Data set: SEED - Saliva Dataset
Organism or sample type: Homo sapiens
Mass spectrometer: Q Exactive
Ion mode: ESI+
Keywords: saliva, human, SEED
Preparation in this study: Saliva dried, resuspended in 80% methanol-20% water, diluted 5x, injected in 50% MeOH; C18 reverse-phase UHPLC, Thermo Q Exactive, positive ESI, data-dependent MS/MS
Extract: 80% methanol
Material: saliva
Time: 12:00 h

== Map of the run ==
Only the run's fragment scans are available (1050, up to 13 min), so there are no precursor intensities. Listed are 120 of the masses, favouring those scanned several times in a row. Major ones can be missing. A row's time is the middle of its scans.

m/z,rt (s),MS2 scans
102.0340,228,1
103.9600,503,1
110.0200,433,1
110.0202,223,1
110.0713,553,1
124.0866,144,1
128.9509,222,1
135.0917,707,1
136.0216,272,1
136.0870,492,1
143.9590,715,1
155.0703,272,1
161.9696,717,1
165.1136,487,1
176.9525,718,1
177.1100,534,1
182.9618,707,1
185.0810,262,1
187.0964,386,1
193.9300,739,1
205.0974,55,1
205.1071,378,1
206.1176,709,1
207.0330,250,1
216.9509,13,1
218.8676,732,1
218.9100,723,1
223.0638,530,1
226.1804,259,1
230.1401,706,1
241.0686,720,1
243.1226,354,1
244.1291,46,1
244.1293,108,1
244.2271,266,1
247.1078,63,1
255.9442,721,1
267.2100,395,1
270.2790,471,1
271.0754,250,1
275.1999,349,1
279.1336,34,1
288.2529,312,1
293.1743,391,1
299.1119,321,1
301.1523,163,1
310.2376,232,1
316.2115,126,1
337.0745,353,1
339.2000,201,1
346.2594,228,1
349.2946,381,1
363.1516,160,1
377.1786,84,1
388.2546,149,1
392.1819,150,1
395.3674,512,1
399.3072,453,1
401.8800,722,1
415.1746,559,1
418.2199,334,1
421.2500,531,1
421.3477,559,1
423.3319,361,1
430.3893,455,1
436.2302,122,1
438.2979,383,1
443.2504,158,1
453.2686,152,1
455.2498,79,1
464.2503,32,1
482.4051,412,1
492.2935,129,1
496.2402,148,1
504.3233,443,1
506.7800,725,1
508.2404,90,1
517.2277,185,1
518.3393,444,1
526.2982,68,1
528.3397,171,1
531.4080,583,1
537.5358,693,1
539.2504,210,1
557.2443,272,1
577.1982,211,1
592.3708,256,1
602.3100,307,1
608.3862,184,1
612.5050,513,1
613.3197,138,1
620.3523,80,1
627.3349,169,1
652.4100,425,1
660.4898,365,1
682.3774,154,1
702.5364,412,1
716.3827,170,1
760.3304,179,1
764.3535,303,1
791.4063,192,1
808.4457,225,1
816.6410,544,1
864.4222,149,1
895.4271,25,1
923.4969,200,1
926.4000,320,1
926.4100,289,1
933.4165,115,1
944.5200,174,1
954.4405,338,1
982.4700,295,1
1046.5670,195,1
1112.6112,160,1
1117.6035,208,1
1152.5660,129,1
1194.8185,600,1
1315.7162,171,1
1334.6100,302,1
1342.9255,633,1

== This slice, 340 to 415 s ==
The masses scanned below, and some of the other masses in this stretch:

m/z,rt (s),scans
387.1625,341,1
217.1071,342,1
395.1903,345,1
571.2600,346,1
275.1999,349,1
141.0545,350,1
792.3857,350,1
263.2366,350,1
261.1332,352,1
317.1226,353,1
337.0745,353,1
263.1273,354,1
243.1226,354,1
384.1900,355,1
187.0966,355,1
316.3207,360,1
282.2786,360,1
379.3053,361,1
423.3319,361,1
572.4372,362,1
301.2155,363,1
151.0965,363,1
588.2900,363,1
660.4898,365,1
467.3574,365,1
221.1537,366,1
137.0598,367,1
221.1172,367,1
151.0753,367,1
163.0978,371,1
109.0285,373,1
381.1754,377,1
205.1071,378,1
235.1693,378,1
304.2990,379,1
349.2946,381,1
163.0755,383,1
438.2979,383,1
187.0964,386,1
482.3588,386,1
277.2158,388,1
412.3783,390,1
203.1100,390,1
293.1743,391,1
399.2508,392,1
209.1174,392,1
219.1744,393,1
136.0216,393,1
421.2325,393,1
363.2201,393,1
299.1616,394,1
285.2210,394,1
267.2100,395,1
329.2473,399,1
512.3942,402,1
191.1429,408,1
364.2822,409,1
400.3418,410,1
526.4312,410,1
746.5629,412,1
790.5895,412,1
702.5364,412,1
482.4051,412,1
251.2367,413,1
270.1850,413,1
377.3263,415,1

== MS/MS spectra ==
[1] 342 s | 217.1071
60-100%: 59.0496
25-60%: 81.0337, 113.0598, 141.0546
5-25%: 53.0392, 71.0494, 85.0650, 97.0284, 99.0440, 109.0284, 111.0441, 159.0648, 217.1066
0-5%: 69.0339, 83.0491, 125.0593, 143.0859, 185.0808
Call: Ion formula C10H17O5+; adduct and structure open. Estimated probability 0.93.
Annotated peaks:
  53.0392 C4H5+
  59.0496 C3H7O+
  69.0339 C4H5O+
  71.0494 C4H7O+
  81.0337 C5H5O+
  85.0650 C5H9O+
  97.0284 C5H5O2+
  99.0440 C5H7O2+
  109.0284 C6H5O2+
  111.0441 C6H7O2+
  113.0598 C6H9O2+
  125.0593 C7H9O2+
  141.0546 C7H9O3+
  159.0648 C7H11O4+
  185.0808 C9H13O4+
  217.1066 C10H17O5+ (precursor)

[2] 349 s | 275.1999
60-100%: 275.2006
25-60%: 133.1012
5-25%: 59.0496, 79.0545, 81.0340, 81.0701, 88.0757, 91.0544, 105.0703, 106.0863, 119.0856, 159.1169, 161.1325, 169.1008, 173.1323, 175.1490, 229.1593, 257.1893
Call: Ion formula C18H27O2+; adduct and structure open. Estimated probability 0.98.
Annotated peaks:
  59.0496 C3H7O+
  79.0545 C6H7+
  81.0340 C5H5O+
  81.0701 C6H9+
  91.0544 C7H7+
  105.0703 C8H9+
  119.0856 C9H11+
  133.1012 C10H13+
  159.1169 C12H15+
  161.1325 C12H17+
  173.1323 C13H17+
  175.1490 C13H19+
  229.1593 C16H21O+
  257.1893 C18H25O+
  275.2006 C18H27O2+ (precursor)

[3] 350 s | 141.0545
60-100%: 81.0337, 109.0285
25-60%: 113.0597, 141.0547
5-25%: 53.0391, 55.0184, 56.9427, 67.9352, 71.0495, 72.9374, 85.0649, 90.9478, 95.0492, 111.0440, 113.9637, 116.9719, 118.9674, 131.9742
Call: Ion formula C7H9O3+; adduct and structure open. Estimated probability 1.00.
Annotated peaks:
  53.0391 C4H5+
  55.0184 C3H3O+
  71.0495 C4H7O+
  81.0337 C5H5O+
  85.0649 C5H9O+
  95.0492 C6H7O+
  109.0285 C6H5O2+
  111.0440 C6H7O2+
  113.0597 C6H9O2+
  141.0547 C7H9O3+ (precursor)

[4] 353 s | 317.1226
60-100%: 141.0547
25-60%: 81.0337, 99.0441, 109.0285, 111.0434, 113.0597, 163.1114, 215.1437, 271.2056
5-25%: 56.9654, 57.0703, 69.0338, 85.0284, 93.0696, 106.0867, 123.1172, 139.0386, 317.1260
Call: Ion formula C14H21O8+; adduct and structure open. Estimated probability 0.95.
Annotated peaks:
  57.0703 C4H9+
  69.0338 C4H5O+
  81.0337 C5H5O+
  85.0284 C4H5O2+
  93.0696 C7H9+
  99.0441 C5H7O2+
  109.0285 C6H5O2+
  111.0434 C6H7O2+
  113.0597 C6H9O2+
  123.1172 C9H15+
  139.0386 C7H7O3+
  141.0547 C7H9O3+
  163.1114 C11H15O+
  317.1260 C14H21O8+ (precursor)

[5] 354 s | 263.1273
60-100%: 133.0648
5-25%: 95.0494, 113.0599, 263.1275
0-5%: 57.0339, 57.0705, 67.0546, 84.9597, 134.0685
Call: Ion formula C15H19O4+; adduct and structure open. Estimated probability 1.00. Likely class: Benzene and substituted derivatives.
Annotated peaks:
  95.0494 C6H7O+
  113.0599 C6H9O2+
  133.0648 C9H9O+
  263.1275 C15H19O4+ (precursor)

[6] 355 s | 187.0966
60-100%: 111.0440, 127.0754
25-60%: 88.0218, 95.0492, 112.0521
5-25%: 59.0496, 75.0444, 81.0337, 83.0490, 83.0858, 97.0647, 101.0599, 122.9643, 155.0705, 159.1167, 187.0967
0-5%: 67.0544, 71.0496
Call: Ion formula C9H15O4+; adduct and structure open. Estimated probability 0.98.
Annotated peaks:
  59.0496 C3H7O+
  67.0544 C5H7+
  71.0496 C4H7O+
  75.0444 C3H7O2+
  81.0337 C5H5O+
  83.0490 C5H7O+
  83.0858 C6H11+
  95.0492 C6H7O+
  97.0647 C6H9O+
  101.0599 C5H9O2+
  111.0440 C6H7O2+
  127.0754 C7H11O2+
  155.0705 C8H11O3+
  187.0967 C9H15O4+ (precursor)

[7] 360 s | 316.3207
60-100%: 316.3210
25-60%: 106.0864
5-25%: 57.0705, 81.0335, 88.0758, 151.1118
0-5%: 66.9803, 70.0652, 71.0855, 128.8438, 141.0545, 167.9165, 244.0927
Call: Ion formula C19H42NO2+; adduct and structure open. Estimated probability 0.99. Likely class: Fatty Acyls.
Annotated peaks:
  57.0705 C4H9+
  71.0855 C5H11+
  316.3210 C19H42NO2+ (precursor)

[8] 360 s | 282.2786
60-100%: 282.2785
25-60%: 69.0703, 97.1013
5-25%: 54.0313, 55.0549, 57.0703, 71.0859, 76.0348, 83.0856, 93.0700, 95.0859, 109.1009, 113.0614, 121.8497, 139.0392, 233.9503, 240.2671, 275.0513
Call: Ion formula C18H36NO+; adduct and structure open. Estimated probability 0.99.
Annotated peaks:
  55.0549 C4H7+
  57.0703 C4H9+
  69.0703 C5H9+
  71.0859 C5H11+
  83.0856 C6H11+
  93.0700 C7H9+
  95.0859 C7H11+
  97.1013 C7H13+
  109.1009 C8H13+
  282.2785 C18H36NO+ (precursor)

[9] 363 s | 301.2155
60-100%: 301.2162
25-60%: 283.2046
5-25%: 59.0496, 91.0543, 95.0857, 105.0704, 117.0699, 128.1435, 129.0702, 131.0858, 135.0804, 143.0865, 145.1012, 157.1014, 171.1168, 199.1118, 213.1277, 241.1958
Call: Ion formula C20H29O2+; adduct and structure open. Estimated probability 1.00. Likely class: Fatty Acyls.
Annotated peaks:
  59.0496 C3H7O+
  91.0543 C7H7+
  95.0857 C7H11+
  105.0704 C8H9+
  117.0699 C9H9+
  129.0702 C10H9+
  131.0858 C10H11+
  135.0804 C9H11O+
  143.0865 C11H11+
  145.1012 C11H13+
  157.1014 C12H13+
  171.1168 C13H15+
  199.1118 C14H15O+
  213.1277 C15H17O+
  241.1958 C18H25+
  301.2162 C20H29O2+ (precursor)

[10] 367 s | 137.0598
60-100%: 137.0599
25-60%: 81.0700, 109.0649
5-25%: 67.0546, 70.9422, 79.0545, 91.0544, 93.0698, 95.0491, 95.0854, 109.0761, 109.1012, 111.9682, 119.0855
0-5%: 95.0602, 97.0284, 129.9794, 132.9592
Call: Ion formula C8H9O2+; adduct and structure open. Estimated probability 1.00.
Annotated peaks:
  67.0546 C5H7+
  79.0545 C6H7+
  81.0700 C6H9+
  91.0544 C7H7+
  93.0698 C7H9+
  95.0491 C6H7O+
  97.0284 C5H5O2+
  109.0649 C7H9O+
  137.0599 C8H9O2+ (precursor)

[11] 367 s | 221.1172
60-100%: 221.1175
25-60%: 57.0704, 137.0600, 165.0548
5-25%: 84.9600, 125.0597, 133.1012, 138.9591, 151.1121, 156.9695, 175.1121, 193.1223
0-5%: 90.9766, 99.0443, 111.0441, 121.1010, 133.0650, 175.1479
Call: Ion formula C13H17O3+; adduct and structure open. Estimated probability 1.00.
Annotated peaks:
  57.0704 C4H9+
  99.0443 C5H7O2+
  111.0441 C6H7O2+
  121.1010 C9H13+
  125.0597 C7H9O2+
  133.0650 C9H9O+
  133.1012 C10H13+
  137.0600 C8H9O2+
  151.1121 C10H15O+
  165.0548 C9H9O3+
  175.1121 C12H15O+
  193.1223 C12H17O2+
  221.1175 C13H17O3+ (precursor)

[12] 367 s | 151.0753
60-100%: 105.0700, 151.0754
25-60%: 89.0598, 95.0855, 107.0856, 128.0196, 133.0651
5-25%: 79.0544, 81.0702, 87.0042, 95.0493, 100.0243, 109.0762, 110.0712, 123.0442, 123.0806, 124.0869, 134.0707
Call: Ion formula C9H11O2+; adduct and structure open. Estimated probability 1.00.
Annotated peaks:
  79.0544 C6H7+
  81.0702 C6H9+
  95.0493 C6H7O+
  95.0855 C7H11+
  105.0700 C8H9+
  107.0856 C8H11+
  123.0442 C7H7O2+
  123.0806 C8H11O+
  133.0651 C9H9O+
  151.0754 C9H11O2+ (precursor)

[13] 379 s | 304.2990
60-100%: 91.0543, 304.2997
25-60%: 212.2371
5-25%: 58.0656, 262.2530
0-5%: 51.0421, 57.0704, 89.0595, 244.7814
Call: Benzododecinium, CCCCCCCCCCCC[N+](C)(C)Cc1ccccc1 or a close isomer (C21H38N, [M]+). Estimated probability 0.95.
Annotated peaks:
  58.0656 C3H8N+
  91.0543 C7H7+
  212.2371 C14H30N+
  262.2530 C18H32N+
  304.2997 C21H38N+ (precursor)

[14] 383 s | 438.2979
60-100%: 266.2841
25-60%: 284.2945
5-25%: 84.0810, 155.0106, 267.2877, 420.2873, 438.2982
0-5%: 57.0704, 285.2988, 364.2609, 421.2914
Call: LPE O-16:1, C21H44NO6P, [M+H]+ (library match).
Annotated peaks:
  84.0810 C5H10N+
  155.0106 C3H8O5P+
  266.2841 C18H36N+
  284.2945 C18H38NO+
  364.2609 C18H39NO4P+
  420.2873 C21H43NO5P+
  438.2982 C21H45NO6P+ (precursor)

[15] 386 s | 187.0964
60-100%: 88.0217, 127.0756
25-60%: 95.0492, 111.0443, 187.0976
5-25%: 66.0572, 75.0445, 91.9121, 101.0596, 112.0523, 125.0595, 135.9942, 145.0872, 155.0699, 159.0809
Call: Ion formula C9H15O4+; adduct and structure open. Estimated probability 0.98.
Annotated peaks:
  75.0445 C3H7O2+
  95.0492 C6H7O+
  101.0596 C5H9O2+
  111.0443 C6H7O2+
  125.0595 C7H9O2+
  127.0756 C7H11O2+
  155.0699 C8H11O3+
  187.0976 C9H15O4+ (precursor)

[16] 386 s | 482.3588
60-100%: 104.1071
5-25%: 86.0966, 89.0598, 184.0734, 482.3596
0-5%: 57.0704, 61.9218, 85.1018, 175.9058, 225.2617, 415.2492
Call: Likely the lipid LPC O-16:0 (C24H52NO6P, [M+H]+). Estimated probability 0.82.
Annotated peaks:
  86.0966 C5H12N+
  104.1071 C5H14NO+
  184.0734 C5H15NO4P+
  482.3596 C24H53NO6P+ (precursor)

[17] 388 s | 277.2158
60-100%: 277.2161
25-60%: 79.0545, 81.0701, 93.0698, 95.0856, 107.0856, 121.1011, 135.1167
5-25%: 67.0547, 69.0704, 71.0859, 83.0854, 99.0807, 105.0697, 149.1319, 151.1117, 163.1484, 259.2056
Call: Ion formula C18H29O2+; adduct and structure open. Estimated probability 1.00. Likely class: Fatty Acyls.
Annotated peaks:
  67.0547 C5H7+
  69.0704 C5H9+
  71.0859 C5H11+
  79.0545 C6H7+
  81.0701 C6H9+
  83.0854 C6H11+
  93.0698 C7H9+
  95.0856 C7H11+
  99.0807 C6H11O+
  105.0697 C8H9+
  107.0856 C8H11+
  121.1011 C9H13+
  135.1167 C10H15+
  149.1319 C11H17+
  151.1117 C10H15O+
  163.1484 C12H19+
  259.2056 C18H27O+
  277.2161 C18H29O2+ (precursor)

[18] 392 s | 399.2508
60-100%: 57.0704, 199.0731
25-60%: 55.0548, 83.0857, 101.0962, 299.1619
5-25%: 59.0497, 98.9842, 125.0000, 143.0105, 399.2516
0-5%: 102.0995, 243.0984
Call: C18H39O7P, seen as [M+H]+; assigned to Tri(butoxyethyl)phosphate, CCCCOCCOP(=O)(OCCOCCCC)OCCOCCCC. Estimated probability 0.97. Likely class: Organic phosphoric acids and derivatives.
Chance of each structure for C18H39O7P [M+H]+:
  Tri(butoxyethyl)phosphate, CCCCOCCOP(=O)(OCCOCCCC)OCCOCCCC: 0.97
  none of these: 0.03
Annotated peaks:
  55.0548 C4H7+
  57.0704 C4H9+
  59.0497 C3H7O+
  83.0857 C6H11+
  98.9842 H4O4P+
  101.0962 C6H13O+
  125.0000 C2H6O4P+
  143.0105 C2H8O5P+
  199.0731 C6H16O5P+
  299.1619 C12H28O6P+
  399.2516 C18H40O7P+ (precursor)

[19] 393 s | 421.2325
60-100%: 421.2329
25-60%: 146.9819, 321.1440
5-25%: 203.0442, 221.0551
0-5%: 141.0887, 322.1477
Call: Elutes with scan 18, and the two masses fit one molecule, C18H39O7P, as [M+H]+ there and [M+Na]+ here. The ion is then C18H39NaO7P+.
Chance of each structure for C18H39O7P [M+Na]+:
  Tri(butoxyethyl)phosphate, CCCCOCCOP(=O)(OCCOCCCC)OCCOCCCC: 0.17
  none of these: 0.83
Annotated peaks:
  141.0887 C6H14NaO2+
  146.9819 C2H5NaO4P+
  203.0442 C6H13NaO4P+
  221.0551 C6H15NaO5P+
  321.1440 C12H27NaO6P+
  421.2329 C18H39NaO7P+ (precursor)

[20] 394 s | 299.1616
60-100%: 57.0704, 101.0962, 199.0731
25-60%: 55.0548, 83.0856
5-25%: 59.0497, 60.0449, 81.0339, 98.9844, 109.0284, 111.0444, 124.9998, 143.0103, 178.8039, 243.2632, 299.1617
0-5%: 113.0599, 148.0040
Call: Putatively Bis(2-butoxyethyl) hydrogen phosphate (C12H27O6P, [M+H]+): CCCCOCCOP(=O)(O)OCCOCCCC.
Annotated peaks:
  55.0548 C4H7+
  57.0704 C4H9+
  59.0497 C3H7O+
  83.0856 C6H11+
  98.9844 H4O4P+
  101.0962 C6H13O+
  143.0103 C2H8O5P+
  199.0731 C6H16O5P+
  299.1617 C12H28O6P+ (precursor)

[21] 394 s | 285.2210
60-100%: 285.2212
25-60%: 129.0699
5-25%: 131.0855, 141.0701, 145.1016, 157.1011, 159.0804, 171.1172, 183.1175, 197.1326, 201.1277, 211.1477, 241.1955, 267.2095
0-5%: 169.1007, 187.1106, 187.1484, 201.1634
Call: Ion formula C20H29O+; adduct and structure open. Estimated probability 1.00.
Annotated peaks:
  129.0699 C10H9+
  131.0855 C10H11+
  141.0701 C11H9+
  145.1016 C11H13+
  157.1011 C12H13+
  159.0804 C11H11O+
  169.1007 C13H13+
  171.1172 C13H15+
  183.1175 C14H15+
  187.1484 C14H19+
  197.1326 C15H17+
  201.1277 C14H17O+
  201.1634 C15H21+
  211.1477 C16H19+
  241.1955 C18H25+
  285.2212 C20H29O+ (precursor)

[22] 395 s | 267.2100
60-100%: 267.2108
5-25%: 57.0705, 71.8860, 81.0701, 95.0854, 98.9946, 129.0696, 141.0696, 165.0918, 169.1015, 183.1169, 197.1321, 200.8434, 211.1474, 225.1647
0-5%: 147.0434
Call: Ion formula C20H27+; adduct and structure open. Estimated probability 0.97.
Chance of each structure for C20H28O [M+H-H2O]+:
  Dehydroabietal, CC(C)c1ccc2c(c1)CCC1C(C)(C=O)CCCC21C: 0.21
  none of these: 0.79
Annotated peaks:
  57.0705 C4H9+
  81.0701 C6H9+
  95.0854 C7H11+
  129.0696 C10H9+
  141.0696 C11H9+
  169.1015 C13H13+
  183.1169 C14H15+
  197.1321 C15H17+
  211.1474 C16H19+
  225.1647 C17H21+
  267.2108 C20H27+ (precursor)

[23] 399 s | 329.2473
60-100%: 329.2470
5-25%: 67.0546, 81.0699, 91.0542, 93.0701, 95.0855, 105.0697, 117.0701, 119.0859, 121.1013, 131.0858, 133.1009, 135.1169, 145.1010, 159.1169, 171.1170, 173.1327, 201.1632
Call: Likely the lipid FA 22:5;O (C22H34O3, [M+H-H2O]+). Estimated probability 0.82.
Annotated peaks:
  67.0546 C5H7+
  81.0699 C6H9+
  91.0542 C7H7+
  93.0701 C7H9+
  95.0855 C7H11+
  105.0697 C8H9+
  117.0701 C9H9+
  119.0859 C9H11+
  121.1013 C9H13+
  131.0858 C10H11+
  133.1009 C10H13+
  135.1169 C10H15+
  145.1010 C11H13+
  159.1169 C12H15+
  171.1170 C13H15+
  173.1327 C13H17+
  201.1632 C15H21+
  329.2470 C22H33O2+ (precursor)

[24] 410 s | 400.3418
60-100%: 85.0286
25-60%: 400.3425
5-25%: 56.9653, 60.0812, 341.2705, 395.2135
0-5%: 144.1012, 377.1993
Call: Ion formula C23H46NO4+; adduct and structure open. Estimated probability 1.00. Likely class: Fatty Acyls.
Annotated peaks:
  60.0812 C3H10N+
  85.0286 C4H5O2+
  341.2705 C20H37O4+
  400.3425 C23H46NO4+ (precursor)

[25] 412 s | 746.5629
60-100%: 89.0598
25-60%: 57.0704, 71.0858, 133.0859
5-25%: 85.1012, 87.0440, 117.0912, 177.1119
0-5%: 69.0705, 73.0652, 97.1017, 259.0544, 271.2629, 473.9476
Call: Likely formula C37H76O13 ([M+NH4]+, ion C37H80NO13+). Estimated probability 0.97. Likely class: Organooxygen compounds.
Annotated peaks:
  57.0704 C4H9+
  71.0858 C5H11+
  85.1012 C6H13+
  87.0440 C4H7O2+
  89.0598 C4H9O2+
  117.0912 C6H13O2+
  133.0859 C6H13O3+
  177.1119 C8H17O4+

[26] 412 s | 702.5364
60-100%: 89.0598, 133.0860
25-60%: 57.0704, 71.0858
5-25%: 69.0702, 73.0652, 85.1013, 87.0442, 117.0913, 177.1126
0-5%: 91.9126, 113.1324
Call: Likely formula C35H72O12 ([M+NH4]+, ion C35H76NO12+). Estimated probability 0.95. Likely class: Organooxygen compounds.
Annotated peaks:
  57.0704 C4H9+
  69.0702 C5H9+
  71.0858 C5H11+
  73.0652 C4H9O+
  85.1013 C6H13+
  87.0442 C4H7O2+
  89.0598 C4H9O2+
  117.0913 C6H13O2+
  133.0860 C6H13O3+
  177.1126 C8H17O4+

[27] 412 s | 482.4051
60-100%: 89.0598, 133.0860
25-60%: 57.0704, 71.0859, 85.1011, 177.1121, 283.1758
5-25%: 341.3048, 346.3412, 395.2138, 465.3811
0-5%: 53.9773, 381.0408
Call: Likely formula C25H52O7 ([M+NH4]+, ion C25H56NO7+). Estimated probability 0.97. Likely class: Organooxygen compounds.
Annotated peaks:
  57.0704 C4H9+
  71.0859 C5H11+
  85.1011 C6H13+
  283.1758 C12H27O7+
  465.3811 C25H53O7+

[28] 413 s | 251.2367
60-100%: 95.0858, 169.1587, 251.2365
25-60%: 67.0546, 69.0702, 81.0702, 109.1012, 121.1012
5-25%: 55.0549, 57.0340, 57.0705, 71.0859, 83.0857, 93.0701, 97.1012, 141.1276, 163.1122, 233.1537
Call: Ion formula C17H31O+; adduct and structure open. Estimated probability 1.00. Likely class: Organooxygen compounds.
Annotated peaks:
  55.0549 C4H7+
  57.0340 C3H5O+
  57.0705 C4H9+
  67.0546 C5H7+
  69.0702 C5H9+
  71.0859 C5H11+
  81.0702 C6H9+
  83.0857 C6H11+
  93.0701 C7H9+
  95.0858 C7H11+
  97.1012 C7H13+
  109.1012 C8H13+
  121.1012 C9H13+
  141.1276 C9H17O+
  169.1587 C11H21O+
  251.2365 C17H31O+ (precursor)

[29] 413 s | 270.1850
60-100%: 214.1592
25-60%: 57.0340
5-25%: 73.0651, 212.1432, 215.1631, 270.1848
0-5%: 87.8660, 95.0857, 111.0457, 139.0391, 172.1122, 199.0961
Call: Likely formula C18H23NO ([M+H]+, ion C18H24NO+). Estimated probability 0.95.
Annotated peaks:
  57.0340 C3H5O+
  73.0651 C4H9O+
  212.1432 C15H18N+
  214.1592 C15H20N+
  270.1848 C18H24NO+ (precursor)

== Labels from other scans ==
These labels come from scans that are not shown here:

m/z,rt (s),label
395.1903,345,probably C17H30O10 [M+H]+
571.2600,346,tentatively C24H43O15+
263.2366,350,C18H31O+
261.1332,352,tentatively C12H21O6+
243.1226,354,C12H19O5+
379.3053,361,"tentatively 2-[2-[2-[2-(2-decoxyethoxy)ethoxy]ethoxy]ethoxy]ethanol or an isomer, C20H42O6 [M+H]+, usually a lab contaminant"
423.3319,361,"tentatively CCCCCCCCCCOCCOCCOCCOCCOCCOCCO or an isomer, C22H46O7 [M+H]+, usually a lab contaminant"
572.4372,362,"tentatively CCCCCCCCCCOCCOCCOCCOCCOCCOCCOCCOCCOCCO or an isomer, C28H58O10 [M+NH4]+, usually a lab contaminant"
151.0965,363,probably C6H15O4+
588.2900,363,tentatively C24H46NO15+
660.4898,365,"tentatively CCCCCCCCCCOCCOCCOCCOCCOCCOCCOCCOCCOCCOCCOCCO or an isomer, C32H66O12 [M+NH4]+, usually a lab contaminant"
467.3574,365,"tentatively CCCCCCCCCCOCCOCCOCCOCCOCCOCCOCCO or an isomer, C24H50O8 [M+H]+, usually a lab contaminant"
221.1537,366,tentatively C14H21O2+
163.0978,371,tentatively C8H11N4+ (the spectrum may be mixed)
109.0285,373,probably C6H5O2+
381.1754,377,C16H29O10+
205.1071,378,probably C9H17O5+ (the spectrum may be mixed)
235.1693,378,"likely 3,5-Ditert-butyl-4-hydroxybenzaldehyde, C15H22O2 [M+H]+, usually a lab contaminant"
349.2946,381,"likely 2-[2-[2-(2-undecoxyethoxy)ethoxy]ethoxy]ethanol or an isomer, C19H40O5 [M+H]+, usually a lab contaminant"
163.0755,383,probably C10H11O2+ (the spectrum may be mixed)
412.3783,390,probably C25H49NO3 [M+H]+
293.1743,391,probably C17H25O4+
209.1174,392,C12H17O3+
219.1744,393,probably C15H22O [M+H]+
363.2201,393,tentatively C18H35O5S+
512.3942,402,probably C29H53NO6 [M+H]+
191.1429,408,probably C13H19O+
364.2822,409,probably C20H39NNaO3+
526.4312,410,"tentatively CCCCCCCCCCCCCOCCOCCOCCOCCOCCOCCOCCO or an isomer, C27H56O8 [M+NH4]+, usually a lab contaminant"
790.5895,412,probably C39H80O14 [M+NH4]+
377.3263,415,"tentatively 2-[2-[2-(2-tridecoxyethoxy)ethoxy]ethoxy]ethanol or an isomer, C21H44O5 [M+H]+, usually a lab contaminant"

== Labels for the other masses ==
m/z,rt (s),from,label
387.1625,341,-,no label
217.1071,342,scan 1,C10H17O5+
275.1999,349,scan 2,C18H27O2+
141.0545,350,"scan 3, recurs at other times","C7H9O3+ (perhaps background, or a peak's tail)"
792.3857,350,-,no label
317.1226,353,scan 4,C14H21O8+
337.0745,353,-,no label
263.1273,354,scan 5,C15H19O4+
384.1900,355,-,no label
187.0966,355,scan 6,C9H15O4+
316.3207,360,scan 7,C19H42NO2+
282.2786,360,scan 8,C18H36NO+
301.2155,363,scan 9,C20H29O2+
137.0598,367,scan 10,C8H9O2+
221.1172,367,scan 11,C13H17O3+
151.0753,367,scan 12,C9H11O2+
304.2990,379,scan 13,"Benzododecinium or an isomer, C21H38N [M]+, usually a lab contaminant"
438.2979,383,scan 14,"putatively LPE O-16:1, C21H44NO6P [M+H]+"
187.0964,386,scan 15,C9H15O4+
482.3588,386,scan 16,"likely LPC O-16:0, C24H52NO6P [M+H]+"
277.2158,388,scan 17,C18H29O2+
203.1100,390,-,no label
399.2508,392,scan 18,"Tri(butoxyethyl)phosphate, C18H39O7P [M+H]+, usually a lab contaminant"
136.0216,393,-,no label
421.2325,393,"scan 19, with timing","probably [M+Na]+ of the molecule that gives 399.2508 (Tri(butoxyethyl)phosphate), usually a lab contaminant"
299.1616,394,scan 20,"putatively Bis(2-butoxyethyl) hydrogen phosphate, C12H27O6P [M+H]+, usually a lab contaminant"
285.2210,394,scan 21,C20H29O+
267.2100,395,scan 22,C20H27+
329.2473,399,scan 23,"likely FA 22:5;O, C22H34O3 [M+H-H2O]+"
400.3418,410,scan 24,C23H46NO4+
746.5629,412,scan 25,probably C37H76O13 [M+NH4]+
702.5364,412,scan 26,probably C35H72O12 [M+NH4]+
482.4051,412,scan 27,probably C25H52O7 [M+NH4]+
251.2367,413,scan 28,C17H31O+
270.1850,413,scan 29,probably C18H23NO [M+H]+

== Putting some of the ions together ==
- At 392 s, 2 masses probably come from one molecule, Tri(butoxyethyl)phosphate (C18H39O7P), usually a lab contaminant: 399.2508 [M+H]+ and 421.2325 [M+Na]+.